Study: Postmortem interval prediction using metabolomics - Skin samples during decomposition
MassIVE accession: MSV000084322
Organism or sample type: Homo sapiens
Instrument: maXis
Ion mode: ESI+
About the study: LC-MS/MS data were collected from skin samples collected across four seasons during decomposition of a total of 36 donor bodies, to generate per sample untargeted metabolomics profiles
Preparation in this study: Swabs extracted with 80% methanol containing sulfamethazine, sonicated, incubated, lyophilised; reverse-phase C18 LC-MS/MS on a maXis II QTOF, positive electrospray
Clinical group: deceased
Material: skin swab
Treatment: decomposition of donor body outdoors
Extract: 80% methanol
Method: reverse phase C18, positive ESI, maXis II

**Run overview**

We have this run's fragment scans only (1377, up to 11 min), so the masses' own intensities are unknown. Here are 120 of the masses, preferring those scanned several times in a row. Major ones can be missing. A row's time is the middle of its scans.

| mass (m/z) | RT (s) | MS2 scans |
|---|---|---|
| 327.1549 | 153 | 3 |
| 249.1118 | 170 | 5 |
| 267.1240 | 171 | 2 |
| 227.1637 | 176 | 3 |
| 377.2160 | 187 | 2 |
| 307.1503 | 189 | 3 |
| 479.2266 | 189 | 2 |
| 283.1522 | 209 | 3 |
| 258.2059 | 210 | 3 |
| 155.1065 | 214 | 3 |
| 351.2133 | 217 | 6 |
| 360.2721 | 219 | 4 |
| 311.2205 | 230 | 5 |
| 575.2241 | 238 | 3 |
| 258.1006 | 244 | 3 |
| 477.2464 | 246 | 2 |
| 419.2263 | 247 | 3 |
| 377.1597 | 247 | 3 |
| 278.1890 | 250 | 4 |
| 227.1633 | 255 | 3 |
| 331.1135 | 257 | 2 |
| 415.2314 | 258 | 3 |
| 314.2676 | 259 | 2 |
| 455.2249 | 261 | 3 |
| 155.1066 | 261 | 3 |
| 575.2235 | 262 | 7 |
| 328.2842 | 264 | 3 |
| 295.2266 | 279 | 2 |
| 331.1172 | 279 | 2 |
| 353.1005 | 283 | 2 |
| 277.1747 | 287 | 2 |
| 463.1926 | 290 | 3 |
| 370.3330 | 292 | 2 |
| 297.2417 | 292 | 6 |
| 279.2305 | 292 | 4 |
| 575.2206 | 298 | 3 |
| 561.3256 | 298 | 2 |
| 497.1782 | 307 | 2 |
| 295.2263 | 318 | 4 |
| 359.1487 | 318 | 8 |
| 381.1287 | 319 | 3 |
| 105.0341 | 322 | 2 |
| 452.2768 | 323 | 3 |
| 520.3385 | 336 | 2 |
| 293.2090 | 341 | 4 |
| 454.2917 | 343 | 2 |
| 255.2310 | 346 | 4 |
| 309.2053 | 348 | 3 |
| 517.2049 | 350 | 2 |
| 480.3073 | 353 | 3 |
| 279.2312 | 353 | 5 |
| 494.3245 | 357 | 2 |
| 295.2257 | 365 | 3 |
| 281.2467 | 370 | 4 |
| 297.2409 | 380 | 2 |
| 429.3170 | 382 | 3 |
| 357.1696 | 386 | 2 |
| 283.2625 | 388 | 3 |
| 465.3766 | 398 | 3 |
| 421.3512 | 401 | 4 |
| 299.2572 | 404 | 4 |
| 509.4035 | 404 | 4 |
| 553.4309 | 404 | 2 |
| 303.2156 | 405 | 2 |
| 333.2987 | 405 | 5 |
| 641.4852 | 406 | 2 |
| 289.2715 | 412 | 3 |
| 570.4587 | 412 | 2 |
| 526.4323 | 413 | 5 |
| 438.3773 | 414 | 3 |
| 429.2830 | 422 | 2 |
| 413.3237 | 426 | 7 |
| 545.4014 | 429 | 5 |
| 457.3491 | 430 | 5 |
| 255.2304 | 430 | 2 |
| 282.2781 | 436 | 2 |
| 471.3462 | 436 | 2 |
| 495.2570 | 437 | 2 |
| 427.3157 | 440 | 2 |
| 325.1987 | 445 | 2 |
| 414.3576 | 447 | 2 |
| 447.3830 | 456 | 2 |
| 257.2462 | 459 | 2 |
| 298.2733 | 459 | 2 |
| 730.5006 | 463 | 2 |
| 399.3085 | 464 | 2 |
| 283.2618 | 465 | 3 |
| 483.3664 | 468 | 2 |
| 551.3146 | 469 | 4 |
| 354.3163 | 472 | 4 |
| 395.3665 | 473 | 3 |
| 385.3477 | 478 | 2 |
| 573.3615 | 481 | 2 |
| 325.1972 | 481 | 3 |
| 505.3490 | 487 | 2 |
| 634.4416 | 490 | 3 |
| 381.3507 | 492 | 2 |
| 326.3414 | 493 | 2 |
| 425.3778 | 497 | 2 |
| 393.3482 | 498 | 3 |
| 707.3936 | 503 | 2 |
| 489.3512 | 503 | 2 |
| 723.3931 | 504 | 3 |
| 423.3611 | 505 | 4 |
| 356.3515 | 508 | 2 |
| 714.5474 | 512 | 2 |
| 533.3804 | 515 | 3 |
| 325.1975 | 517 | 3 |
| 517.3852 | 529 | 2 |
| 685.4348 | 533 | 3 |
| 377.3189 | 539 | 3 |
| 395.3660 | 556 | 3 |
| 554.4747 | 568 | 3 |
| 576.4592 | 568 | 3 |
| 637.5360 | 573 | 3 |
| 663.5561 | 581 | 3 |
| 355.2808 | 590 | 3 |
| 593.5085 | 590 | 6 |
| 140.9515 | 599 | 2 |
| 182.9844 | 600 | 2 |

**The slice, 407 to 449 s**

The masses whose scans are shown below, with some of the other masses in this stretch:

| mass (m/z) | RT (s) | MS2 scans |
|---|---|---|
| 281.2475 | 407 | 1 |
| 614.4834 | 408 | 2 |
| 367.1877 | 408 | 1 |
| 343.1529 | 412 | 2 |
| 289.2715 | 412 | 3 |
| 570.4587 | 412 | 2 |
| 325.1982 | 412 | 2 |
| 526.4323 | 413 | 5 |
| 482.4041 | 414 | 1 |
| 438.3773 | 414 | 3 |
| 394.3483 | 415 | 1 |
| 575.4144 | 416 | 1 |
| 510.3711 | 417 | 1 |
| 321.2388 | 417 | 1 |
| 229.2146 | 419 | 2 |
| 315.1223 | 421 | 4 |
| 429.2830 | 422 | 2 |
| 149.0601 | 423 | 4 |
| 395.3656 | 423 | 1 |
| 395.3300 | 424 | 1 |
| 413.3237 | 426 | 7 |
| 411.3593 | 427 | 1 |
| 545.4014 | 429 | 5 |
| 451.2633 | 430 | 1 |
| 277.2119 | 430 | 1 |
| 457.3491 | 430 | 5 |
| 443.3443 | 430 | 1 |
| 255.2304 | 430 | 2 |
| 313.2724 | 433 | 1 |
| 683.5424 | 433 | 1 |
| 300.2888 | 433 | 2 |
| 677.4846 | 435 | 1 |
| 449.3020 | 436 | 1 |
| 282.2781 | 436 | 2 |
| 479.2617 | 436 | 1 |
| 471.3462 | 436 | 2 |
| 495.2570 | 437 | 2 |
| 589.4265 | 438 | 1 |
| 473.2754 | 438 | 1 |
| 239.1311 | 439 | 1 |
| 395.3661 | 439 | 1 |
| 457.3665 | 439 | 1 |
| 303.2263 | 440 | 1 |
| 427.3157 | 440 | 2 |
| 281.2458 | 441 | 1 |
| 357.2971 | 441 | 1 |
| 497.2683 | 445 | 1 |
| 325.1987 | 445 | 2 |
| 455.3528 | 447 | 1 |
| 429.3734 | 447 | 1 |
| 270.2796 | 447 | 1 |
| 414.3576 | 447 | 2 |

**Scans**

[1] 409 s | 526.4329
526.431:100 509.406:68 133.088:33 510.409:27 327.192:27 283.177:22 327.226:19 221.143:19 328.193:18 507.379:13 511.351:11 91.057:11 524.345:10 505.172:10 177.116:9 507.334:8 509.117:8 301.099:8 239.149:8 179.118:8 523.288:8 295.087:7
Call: Best ion formula, uncertain: C27H60NO8+. A better scan would help confirm this.

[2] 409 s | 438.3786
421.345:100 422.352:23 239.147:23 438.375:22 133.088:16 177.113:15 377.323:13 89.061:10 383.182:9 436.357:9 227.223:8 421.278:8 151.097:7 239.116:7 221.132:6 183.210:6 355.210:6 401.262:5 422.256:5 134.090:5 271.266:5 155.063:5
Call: Best ion formula, uncertain: C23H52NO6+. A better scan would help confirm this.

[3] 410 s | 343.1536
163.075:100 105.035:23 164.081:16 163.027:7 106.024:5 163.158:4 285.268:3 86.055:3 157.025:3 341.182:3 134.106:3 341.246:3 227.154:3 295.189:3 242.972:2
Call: Likely Di(propylene glycol) dibenzoate, CC(COCC(C)OC(=O)c1ccccc1)OC(=O)c1ccccc1 (C20H22O5, [M+H]+). A better scan would help confirm this. (p = 0.76).
Chance of each structure for C20H22O5 [M+H]+:
Di(propylene glycol) dibenzoate, CC(COCC(C)OC(=O)c1ccccc1)OC(=O)c1ccccc1, p=0.76
other, p=0.24
Assigned peaks:
105.035 C7H5O+ benzoyl
163.075 C10H11O2+ (piece *CC(C)OC(=O)c1ccccc1)

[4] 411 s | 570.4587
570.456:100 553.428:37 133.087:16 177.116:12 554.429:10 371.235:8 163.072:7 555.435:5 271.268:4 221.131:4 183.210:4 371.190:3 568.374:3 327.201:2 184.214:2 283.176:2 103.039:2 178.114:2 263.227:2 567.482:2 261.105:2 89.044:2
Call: The ion is C29H64NO9+. (p = 0.94). Likely class: Organooxygen compounds. A better scan would help confirm this.
Assigned peaks:
103.039 C4H7O3+
133.087 C6H13O3+
183.210 C13H27+
221.131 C17H17+
283.176 C12H27O7+
327.201 C14H31O8+
553.428 C29H61O9+ loss of NH3
570.456 C29H64NO9+ (precursor)

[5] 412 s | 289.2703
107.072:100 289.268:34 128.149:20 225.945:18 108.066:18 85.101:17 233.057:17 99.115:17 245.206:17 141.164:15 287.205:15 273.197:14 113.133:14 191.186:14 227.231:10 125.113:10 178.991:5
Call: The ion is C17H37O3+. A better scan would help confirm this.

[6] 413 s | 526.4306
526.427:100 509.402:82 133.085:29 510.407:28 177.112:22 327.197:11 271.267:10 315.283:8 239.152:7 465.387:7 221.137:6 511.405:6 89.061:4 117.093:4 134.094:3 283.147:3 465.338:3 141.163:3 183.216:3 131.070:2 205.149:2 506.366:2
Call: Likely formula C27H56O8 ([M+NH4]+, ion C27H60NO8+). (p = 0.88). Likely class: Organooxygen compounds.
Chance of each structure for C27H56O8 [M+NH4]+:
CCCCCCCCCCCCCOCCOCCOCCOCCOCCOCCOCCO, p=0.22
CC(C)CCCCCCCCCCOCCOCCOCCOCCOCCOCCOCCO, p=0.16
other, p=0.62
Assigned peaks:
117.093 C6H13O2+
509.402 C27H57O8+ loss of NH3
526.427 C27H60NO8+ (precursor)

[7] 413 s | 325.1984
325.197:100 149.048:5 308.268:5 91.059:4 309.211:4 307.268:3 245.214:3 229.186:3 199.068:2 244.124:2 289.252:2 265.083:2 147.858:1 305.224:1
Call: The ion is C16H30NaO5+. This ion alone may not settle the call.

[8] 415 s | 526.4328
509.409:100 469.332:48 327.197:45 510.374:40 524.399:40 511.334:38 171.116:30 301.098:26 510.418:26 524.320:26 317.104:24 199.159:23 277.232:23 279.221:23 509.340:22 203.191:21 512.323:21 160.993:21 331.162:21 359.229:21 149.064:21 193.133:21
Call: Best ion formula, uncertain: C27H60NO8+. A better scan would help confirm this. Much of the strong signal is not assigned to this ion.

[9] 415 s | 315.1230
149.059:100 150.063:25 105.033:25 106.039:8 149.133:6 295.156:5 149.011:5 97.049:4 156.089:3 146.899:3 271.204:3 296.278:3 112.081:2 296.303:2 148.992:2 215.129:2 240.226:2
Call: Likely Diethylene glycol dibenzoate, O=C(OCCOCCOC(=O)c1ccccc1)c1ccccc1 (C18H18O5, [M+H]+). A better scan would help confirm this. (p = 0.87).
Chance of each structure for C18H18O5 [M+H]+:
Diethylene glycol dibenzoate, O=C(OCCOCCOC(=O)c1ccccc1)c1ccccc1, p=0.87
other, p=0.13
Assigned peaks:
105.033 C7H5O+ benzoyl
149.059 C9H9O2+ (piece *CCOC(=O)c1ccccc1)

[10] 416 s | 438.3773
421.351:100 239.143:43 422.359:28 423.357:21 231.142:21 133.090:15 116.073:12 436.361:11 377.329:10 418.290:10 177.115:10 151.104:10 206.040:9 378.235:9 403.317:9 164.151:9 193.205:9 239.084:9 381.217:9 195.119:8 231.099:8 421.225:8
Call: Best ion formula, uncertain: C23H52NO6+. A better scan would help confirm this.

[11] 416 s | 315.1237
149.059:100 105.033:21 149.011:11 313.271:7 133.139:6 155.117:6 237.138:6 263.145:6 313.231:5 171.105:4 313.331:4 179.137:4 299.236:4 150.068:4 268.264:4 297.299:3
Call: Tentatively Diethylene glycol dibenzoate, O=C(OCCOCCOC(=O)c1ccccc1)c1ccccc1 (C18H18O5, [M+H]+). A better scan would help confirm this. (p = 0.62).
Chance of each structure for C18H18O5 [M+H]+:
Diethylene glycol dibenzoate, O=C(OCCOCCOC(=O)c1ccccc1)c1ccccc1, p=0.62
other, p=0.38
Assigned peaks:
105.033 C7H5O+
149.059 C9H9O2+ loss of C9H10O3

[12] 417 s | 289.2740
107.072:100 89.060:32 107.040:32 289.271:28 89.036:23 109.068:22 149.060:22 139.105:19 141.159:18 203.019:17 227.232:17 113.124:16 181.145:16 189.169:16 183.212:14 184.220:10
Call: The ion is C17H37O3+. A better scan would help confirm this.

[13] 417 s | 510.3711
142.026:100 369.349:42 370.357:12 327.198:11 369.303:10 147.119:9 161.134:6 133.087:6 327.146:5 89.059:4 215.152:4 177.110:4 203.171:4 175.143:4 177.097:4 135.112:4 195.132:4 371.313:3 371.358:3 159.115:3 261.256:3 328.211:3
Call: Likely CC(C)CCCC(C)C1CCC2C3CC=C4CC(OP(=O)(O)OCCN)CCC4(C)C3CCC12C or a close isomer (C29H52NO4P, [M+H]+). (p = 0.72). Likely class: Steroids and steroid derivatives.
Chance of each structure for C29H52NO4P [M+H]+:
CC(C)CCCC(C)C1CCC2C3CC=C4CC(OP(=O)(O)OCCN)CCC4(C)C3CCC12C, p=0.33
other, p=0.67
Assigned peaks:
142.026 C2H9NO4P+
161.134 C12H17+
369.349 C27H45+ loss of C2H8NO4P

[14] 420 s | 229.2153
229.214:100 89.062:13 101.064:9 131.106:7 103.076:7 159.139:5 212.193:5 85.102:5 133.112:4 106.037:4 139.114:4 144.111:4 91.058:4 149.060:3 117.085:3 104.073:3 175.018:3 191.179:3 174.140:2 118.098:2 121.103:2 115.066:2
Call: The ion is C14H29O2+. A better scan would help confirm this.

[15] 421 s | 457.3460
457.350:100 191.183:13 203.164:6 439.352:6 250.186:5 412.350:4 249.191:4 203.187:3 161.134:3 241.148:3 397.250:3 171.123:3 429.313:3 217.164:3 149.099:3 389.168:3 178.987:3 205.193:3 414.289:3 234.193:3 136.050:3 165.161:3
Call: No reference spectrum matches. No confident formula. Losses from the precursor: C2H4 to 429.313.

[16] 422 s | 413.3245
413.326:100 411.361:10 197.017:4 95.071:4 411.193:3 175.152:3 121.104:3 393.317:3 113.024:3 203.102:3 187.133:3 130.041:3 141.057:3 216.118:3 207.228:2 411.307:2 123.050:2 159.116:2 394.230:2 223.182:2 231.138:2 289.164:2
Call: Best ion formula, uncertain: C24H45O5+. A better scan would help confirm this.

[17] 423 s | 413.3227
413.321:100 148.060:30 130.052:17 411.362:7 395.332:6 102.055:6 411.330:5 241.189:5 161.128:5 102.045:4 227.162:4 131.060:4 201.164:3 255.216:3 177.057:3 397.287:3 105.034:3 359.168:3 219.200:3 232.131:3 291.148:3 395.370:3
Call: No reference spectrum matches. No confident formula. By mass alone: 102.055 C4H8NO2+.

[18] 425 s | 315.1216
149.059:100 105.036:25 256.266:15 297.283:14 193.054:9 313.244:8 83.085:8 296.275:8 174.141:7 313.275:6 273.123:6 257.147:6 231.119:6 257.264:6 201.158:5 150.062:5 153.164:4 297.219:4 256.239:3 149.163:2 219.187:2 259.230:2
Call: Likely Diethylene glycol dibenzoate, O=C(OCCOCCOC(=O)c1ccccc1)c1ccccc1 (C18H18O5, [M+H]+). (p = 0.83).
Chance of each structure for C18H18O5 [M+H]+:
Diethylene glycol dibenzoate, O=C(OCCOCCOC(=O)c1ccccc1)c1ccccc1, p=0.83
other, p=0.17
Assigned peaks:
83.085 C6H11+
149.059 C9H9O2+ (piece *CCOC(=O)c1ccccc1)

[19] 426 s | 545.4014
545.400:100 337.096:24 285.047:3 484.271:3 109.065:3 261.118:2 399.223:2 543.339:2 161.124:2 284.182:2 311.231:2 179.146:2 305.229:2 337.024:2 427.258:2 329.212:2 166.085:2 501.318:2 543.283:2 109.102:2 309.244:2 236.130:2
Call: Best ion formula, uncertain: C28H58NaO8+. This ion alone may not settle the call.

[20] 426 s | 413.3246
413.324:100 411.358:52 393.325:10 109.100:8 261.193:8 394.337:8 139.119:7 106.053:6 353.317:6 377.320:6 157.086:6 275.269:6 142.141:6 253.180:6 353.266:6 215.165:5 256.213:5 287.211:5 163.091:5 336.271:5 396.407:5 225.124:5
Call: Best ion formula, uncertain: C24H45O5+. A better scan would help confirm this.

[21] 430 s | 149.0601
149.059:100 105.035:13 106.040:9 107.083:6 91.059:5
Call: Likely formula C9H8O2 ([M+H]+, ion C9H9O2+). (p = 0.88).
Chance of each structure for C9H8O2 [M+H]+:
4a,8a-dihydrochromen-4-one, O=C1C=COC2C=CC=CC12, p=0.28
5-methoxybicyclo[4.1.0]hepta-1(6),2,4-triene-3-carbaldehyde, COc1cc(C=O)cc2c1C2, p=0.11
6-methoxybicyclo[2.2.2]octa-1(6),4,7-trien-2-one, COc1cc2ccc1C(=O)C2, p=0.08
Vinyl benzoate, C=COC(=O)c1ccccc1, p=0.06
other, p=0.47
Assigned peaks:
105.035 C7H5O+ loss of C2H4O
149.059 C9H9O2+ (precursor)

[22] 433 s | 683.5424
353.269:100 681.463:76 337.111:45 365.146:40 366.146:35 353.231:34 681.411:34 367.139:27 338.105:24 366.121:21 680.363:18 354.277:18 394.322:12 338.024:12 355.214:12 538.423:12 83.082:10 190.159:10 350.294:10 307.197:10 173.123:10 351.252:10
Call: Best ion formula, uncertain: C38H76NaO8+. This ion alone may not settle the call.

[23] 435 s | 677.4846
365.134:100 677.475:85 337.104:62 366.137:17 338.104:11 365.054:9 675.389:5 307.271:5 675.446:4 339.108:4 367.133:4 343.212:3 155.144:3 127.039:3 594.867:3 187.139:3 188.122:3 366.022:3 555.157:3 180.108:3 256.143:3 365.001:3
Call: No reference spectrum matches. Formula candidates: C35H70N2O8P+ 0.09.

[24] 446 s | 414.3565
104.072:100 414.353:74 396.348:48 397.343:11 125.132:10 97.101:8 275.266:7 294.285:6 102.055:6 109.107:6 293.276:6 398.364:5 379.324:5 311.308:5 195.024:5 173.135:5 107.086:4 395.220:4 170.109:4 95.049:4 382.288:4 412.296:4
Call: The ion is C24H48NO4+. (p = 0.91).
Assigned peaks:
95.049 C6H7O+
97.101 C7H13+
102.055 C4H8NO2+
104.072 C4H10NO2+
107.086 C8H11+
125.132 C9H17+
379.324 C24H43O3+ loss of H2O + NH3
396.348 C24H46NO3+ loss of H2O
414.353 C24H48NO4+ (precursor)

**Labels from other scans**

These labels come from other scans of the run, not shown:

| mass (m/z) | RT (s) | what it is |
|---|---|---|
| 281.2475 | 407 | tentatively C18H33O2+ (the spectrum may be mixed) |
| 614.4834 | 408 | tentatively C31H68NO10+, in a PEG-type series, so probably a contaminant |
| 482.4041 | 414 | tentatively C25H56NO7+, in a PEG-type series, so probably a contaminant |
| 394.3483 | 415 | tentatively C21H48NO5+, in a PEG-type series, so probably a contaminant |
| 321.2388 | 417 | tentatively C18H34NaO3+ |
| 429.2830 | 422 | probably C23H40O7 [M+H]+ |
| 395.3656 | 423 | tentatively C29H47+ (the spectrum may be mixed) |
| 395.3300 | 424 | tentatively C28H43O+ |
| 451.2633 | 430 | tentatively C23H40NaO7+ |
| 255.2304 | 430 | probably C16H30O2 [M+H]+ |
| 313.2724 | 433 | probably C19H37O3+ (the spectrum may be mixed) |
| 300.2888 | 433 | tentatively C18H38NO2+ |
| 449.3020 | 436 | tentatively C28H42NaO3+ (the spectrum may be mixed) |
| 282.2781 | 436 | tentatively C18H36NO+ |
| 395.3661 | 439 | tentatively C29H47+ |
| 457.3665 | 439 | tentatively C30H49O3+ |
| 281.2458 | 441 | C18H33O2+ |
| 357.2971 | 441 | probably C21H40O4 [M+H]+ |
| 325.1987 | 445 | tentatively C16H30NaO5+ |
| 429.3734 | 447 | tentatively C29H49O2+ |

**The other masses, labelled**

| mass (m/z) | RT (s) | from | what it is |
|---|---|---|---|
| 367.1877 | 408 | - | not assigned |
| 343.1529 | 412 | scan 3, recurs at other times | likely Di(propylene glycol) dibenzoate, C20H22O5 [M+H]+, usually a lab contaminant (perhaps background, or a peak's tail) |
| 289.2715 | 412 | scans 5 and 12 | probably C17H37O3+, in a PEG-type series, so probably a contaminant |
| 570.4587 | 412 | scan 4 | probably C29H64NO9+, in a PEG-type series, so probably a contaminant |
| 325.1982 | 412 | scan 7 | probably C16H30NaO5+ |
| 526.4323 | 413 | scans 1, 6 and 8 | probably C27H56O8 [M+NH4]+, in a PEG-type series, so probably a contaminant |
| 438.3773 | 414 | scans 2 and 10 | tentatively C23H52NO6+, in a PEG-type series, so probably a contaminant |
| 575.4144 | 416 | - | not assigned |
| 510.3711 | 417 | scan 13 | likely CC(C)CCCC(C)C1CCC2C3CC=C4CC(OP(=O)(O)OCCN)CCC4(C)C3CCC12C or an isomer, C29H52NO4P [M+H]+ |
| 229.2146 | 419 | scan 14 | probably C14H29O2+ |
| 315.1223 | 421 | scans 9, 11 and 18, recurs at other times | likely Diethylene glycol dibenzoate, C18H18O5 [M+H]+, usually a lab contaminant (perhaps background, or a peak's tail) |
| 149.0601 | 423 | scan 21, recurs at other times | probably C9H8O2 [M+H]+ (perhaps background, or a peak's tail) |
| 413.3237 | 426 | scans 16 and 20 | tentatively C24H45O5+, in a PEG-type series, so probably a contaminant |
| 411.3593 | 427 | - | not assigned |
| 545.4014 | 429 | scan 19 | tentatively C28H58NaO8+, in a PEG-type series, so probably a contaminant |
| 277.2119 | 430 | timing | probably [M+Na]+ of the molecule that gives 255.2304 (C16H30O2) |
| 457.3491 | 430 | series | probably an ethoxylated polymer, one of a series 44.026 Da apart in neutral mass |
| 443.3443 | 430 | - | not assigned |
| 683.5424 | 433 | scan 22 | tentatively C38H76NaO8+ |
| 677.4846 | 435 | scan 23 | not assigned |
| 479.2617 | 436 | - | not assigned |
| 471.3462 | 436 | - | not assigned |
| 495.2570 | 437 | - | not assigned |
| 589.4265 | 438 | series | probably an ethoxylated polymer, one of a series 44.026 Da apart in neutral mass |
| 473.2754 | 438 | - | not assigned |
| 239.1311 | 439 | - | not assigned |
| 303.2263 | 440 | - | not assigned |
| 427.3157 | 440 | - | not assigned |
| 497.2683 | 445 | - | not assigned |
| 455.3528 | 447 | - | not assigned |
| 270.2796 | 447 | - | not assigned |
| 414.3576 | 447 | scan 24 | C24H48NO4+ |

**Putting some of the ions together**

- At 430 s, 2 masses probably come from one molecule, C16H30O2: 255.2304 [M+H]+ and 277.2119 [M+Na]+.